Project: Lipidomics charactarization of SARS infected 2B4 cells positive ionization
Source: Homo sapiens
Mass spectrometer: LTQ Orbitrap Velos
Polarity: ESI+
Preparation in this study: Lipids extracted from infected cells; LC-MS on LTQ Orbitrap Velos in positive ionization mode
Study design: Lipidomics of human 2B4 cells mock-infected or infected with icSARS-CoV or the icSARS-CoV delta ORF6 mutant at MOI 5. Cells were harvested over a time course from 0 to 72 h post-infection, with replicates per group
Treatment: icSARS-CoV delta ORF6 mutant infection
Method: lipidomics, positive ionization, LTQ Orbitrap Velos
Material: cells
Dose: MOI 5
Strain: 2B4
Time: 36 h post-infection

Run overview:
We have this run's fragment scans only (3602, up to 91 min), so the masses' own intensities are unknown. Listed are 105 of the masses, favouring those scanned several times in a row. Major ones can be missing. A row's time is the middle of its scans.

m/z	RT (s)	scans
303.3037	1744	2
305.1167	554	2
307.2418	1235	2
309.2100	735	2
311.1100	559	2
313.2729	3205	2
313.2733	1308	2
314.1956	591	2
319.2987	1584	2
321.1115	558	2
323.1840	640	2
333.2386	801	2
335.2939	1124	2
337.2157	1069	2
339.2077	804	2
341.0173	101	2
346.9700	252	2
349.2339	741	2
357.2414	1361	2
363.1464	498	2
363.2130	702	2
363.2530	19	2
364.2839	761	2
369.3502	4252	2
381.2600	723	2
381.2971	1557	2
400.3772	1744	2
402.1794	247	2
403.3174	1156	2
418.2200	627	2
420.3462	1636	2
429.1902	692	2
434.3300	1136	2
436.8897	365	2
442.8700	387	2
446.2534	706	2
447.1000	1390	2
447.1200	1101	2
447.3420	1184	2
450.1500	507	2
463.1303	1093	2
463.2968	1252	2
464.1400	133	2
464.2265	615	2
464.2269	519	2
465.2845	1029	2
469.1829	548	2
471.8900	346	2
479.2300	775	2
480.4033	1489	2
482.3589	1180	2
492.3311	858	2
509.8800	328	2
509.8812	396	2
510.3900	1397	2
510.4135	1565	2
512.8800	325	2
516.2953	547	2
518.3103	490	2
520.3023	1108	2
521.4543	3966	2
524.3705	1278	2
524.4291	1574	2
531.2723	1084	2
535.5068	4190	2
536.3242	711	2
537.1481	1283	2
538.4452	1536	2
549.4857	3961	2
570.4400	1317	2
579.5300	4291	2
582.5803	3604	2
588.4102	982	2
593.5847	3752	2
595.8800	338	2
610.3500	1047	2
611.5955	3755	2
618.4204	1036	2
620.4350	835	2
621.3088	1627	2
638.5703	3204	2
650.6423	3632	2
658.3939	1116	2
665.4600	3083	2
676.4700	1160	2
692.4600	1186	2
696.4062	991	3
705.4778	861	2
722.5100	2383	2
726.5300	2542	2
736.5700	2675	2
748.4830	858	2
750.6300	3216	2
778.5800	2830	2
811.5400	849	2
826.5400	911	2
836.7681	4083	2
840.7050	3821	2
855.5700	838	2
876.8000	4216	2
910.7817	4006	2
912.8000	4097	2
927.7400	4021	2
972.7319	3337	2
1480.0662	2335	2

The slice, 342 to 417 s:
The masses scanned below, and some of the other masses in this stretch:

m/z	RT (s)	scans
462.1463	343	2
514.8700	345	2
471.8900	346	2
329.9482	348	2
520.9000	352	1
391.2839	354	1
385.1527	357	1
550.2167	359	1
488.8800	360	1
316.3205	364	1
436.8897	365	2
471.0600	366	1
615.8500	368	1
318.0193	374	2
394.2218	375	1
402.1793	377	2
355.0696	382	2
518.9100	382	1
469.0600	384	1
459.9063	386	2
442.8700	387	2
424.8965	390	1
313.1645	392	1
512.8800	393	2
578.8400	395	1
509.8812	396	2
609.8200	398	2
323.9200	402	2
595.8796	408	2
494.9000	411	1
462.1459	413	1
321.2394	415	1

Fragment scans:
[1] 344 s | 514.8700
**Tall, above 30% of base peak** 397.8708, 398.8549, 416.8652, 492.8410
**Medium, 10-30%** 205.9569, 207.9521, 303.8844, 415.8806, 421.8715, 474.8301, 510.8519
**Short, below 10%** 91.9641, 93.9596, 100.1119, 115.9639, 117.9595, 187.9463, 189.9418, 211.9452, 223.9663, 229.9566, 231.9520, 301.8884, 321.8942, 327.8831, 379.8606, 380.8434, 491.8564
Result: Likely inorganic or metal-containing ion. (p = 0.80)

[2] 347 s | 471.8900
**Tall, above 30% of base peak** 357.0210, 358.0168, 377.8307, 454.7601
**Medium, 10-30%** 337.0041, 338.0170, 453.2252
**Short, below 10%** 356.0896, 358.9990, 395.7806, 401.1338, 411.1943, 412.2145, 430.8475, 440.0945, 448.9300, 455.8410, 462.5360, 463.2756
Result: Likely inorganic or metal-containing ion. A better scan would help confirm this. (p = 0.78)

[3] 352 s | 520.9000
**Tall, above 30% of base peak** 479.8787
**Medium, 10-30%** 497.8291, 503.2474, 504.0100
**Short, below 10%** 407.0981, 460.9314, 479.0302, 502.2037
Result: Likely inorganic or metal-containing ion. A better scan would help confirm this. (p = 0.52)

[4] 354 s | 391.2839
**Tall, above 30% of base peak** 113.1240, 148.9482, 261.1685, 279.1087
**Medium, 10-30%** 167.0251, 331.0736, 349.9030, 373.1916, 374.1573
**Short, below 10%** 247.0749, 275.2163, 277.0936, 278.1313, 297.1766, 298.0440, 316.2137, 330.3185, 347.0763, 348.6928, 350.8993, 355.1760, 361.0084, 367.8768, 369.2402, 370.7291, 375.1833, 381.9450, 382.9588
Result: Tentative composition C24H39O4+. A better scan would help confirm this. Some main peaks are unassigned, so the spectrum may be mixed.

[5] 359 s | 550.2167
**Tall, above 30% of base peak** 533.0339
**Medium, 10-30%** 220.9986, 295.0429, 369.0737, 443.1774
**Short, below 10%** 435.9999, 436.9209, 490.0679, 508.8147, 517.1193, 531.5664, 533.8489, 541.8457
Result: Likely siloxane background ion. A better scan would help confirm this. (p = 0.93)

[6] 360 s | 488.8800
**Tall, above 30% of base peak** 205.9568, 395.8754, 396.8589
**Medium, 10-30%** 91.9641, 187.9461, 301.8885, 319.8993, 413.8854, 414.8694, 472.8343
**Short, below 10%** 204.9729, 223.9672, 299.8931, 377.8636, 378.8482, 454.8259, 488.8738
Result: Likely inorganic or metal-containing ion. (p = 0.80)

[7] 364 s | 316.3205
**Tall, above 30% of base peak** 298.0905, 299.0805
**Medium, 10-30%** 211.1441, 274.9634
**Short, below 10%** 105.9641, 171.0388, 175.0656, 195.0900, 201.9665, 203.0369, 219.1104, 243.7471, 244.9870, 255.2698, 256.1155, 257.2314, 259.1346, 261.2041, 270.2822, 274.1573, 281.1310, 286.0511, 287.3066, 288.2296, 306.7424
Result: Tentative composition C19H42NO2+. Some main peaks are unassigned, so the spectrum may be mixed.

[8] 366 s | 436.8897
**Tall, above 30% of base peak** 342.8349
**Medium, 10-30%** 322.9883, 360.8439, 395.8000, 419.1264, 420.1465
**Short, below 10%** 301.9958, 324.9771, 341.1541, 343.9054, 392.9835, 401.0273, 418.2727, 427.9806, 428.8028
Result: Likely inorganic or metal-containing ion. A better scan would help confirm this. (p = 0.78)

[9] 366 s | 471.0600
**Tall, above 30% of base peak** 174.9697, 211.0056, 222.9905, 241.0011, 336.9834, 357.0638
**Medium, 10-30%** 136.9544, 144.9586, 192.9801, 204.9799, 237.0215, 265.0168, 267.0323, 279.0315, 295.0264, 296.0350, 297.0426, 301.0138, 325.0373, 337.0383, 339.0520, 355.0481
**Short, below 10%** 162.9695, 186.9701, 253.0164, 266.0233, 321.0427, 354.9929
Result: Tentative formulas, best first: C19H19O12S+, score 0.28. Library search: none.

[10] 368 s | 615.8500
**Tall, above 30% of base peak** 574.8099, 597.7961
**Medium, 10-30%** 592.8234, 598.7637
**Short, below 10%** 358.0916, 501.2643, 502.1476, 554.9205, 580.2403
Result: Likely inorganic or metal-containing ion. A better scan would help confirm this. (p = 0.78)

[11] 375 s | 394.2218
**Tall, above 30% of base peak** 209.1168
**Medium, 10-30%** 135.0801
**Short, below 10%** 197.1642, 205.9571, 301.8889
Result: Likely Bisphenol A bis(2,3-dihydroxypropyl) ether, CC(C)(c1ccc(OCC(O)CO)cc1)c1ccc(OCC(O)CO)cc1 (C21H28O6, [M+NH4]+). (p = 0.87). Likely class: Benzene and substituted derivatives. A better scan would help confirm this.
Chance of each structure for C21H28O6 [M+NH4]+: Bisphenol A bis(2,3-dihydroxypropyl) ether, CC(C)(c1ccc(OCC(O)CO)cc1)c1ccc(OCC(O)CO)cc1, p=87%; other, p=13%

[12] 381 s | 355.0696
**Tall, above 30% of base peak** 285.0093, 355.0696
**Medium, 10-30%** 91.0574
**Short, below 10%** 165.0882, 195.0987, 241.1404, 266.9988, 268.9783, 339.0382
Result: Likely siloxane background ion. (p = 0.95)

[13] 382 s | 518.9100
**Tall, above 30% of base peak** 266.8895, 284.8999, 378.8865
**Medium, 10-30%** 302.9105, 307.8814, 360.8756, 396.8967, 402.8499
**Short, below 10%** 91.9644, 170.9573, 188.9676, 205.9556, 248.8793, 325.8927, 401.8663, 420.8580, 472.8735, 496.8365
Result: Likely inorganic or metal-containing ion. (p = 0.80)

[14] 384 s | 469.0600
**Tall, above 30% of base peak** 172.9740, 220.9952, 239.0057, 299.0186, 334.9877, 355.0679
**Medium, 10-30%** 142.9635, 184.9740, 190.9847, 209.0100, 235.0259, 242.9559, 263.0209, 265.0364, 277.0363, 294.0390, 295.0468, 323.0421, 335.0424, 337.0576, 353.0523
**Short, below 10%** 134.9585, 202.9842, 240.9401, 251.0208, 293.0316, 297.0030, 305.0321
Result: Likely metal adduct ion. (p = 0.51)

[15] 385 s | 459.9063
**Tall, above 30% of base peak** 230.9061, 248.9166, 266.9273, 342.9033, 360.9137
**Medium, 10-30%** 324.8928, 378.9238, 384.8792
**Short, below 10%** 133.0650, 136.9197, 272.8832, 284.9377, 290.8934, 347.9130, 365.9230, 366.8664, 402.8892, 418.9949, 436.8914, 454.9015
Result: Likely inorganic or metal-containing ion. (p = 0.80)

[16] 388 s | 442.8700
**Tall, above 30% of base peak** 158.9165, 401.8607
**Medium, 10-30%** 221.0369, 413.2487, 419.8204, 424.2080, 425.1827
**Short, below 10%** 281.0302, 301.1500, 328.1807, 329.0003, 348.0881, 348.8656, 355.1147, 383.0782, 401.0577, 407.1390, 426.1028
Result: Likely inorganic or metal-containing ion. A better scan would help confirm this. (p = 0.77)

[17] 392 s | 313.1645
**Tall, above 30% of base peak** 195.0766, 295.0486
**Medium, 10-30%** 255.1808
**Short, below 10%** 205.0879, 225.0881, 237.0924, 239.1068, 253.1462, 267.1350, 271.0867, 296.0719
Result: Tentative composition C16H25O6+. A better scan would help confirm this. Some main peaks are unassigned, so the spectrum may be mixed.

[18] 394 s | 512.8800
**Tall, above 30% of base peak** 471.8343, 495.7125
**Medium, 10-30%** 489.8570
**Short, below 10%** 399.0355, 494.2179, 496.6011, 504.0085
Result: Likely inorganic or metal-containing ion. A better scan would help confirm this. (p = 0.78)

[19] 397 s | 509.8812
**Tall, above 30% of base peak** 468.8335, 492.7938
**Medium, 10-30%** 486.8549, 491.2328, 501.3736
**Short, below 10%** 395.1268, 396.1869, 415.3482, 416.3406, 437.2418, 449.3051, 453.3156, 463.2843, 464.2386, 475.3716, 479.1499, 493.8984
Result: Likely inorganic or metal-containing ion. A better scan would help confirm this. (p = 0.78)

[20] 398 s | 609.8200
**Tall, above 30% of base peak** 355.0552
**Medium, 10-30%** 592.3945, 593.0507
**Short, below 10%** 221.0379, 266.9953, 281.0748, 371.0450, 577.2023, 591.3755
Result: Likely siloxane background ion. A better scan would help confirm this. (p = 0.93)

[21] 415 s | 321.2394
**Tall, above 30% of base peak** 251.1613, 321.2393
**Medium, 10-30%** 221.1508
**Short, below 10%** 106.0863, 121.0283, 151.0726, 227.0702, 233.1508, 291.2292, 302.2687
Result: Tentative composition C18H34NaO3+. A better scan would help confirm this. (p = 0.81)

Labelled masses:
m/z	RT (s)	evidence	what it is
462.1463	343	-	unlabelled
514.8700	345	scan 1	probably an inorganic or metal-containing ion
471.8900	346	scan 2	probably an inorganic or metal-containing ion
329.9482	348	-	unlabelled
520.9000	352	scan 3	probably an inorganic or metal-containing ion
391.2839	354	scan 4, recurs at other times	tentatively C24H39O4+ (the spectrum may be mixed) (perhaps background, or a peak's tail)
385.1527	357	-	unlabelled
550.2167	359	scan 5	probably a siloxane background ion
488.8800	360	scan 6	probably an inorganic or metal-containing ion
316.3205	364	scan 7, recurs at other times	tentatively C19H42NO2+ (the spectrum may be mixed) (perhaps background, or a peak's tail)
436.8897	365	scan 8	probably an inorganic or metal-containing ion
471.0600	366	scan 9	unlabelled
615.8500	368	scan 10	probably an inorganic or metal-containing ion
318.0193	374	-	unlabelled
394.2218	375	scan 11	likely Bisphenol A bis(2,3-dihydroxypropyl) ether, C21H28O6 [M+NH4]+, usually a lab contaminant
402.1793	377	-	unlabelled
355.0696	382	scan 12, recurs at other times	probably a siloxane background ion (perhaps background, or a peak's tail)
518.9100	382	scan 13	probably an inorganic or metal-containing ion
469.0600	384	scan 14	probably a metal adduct ion
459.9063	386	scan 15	probably an inorganic or metal-containing ion
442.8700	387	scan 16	probably an inorganic or metal-containing ion
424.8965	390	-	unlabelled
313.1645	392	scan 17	tentatively C16H25O6+ (the spectrum may be mixed)
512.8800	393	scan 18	probably an inorganic or metal-containing ion
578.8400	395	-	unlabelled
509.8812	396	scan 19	probably an inorganic or metal-containing ion
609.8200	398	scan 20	probably a siloxane background ion
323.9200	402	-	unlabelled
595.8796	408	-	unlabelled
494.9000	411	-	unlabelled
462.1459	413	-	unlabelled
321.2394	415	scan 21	tentatively C18H34NaO3+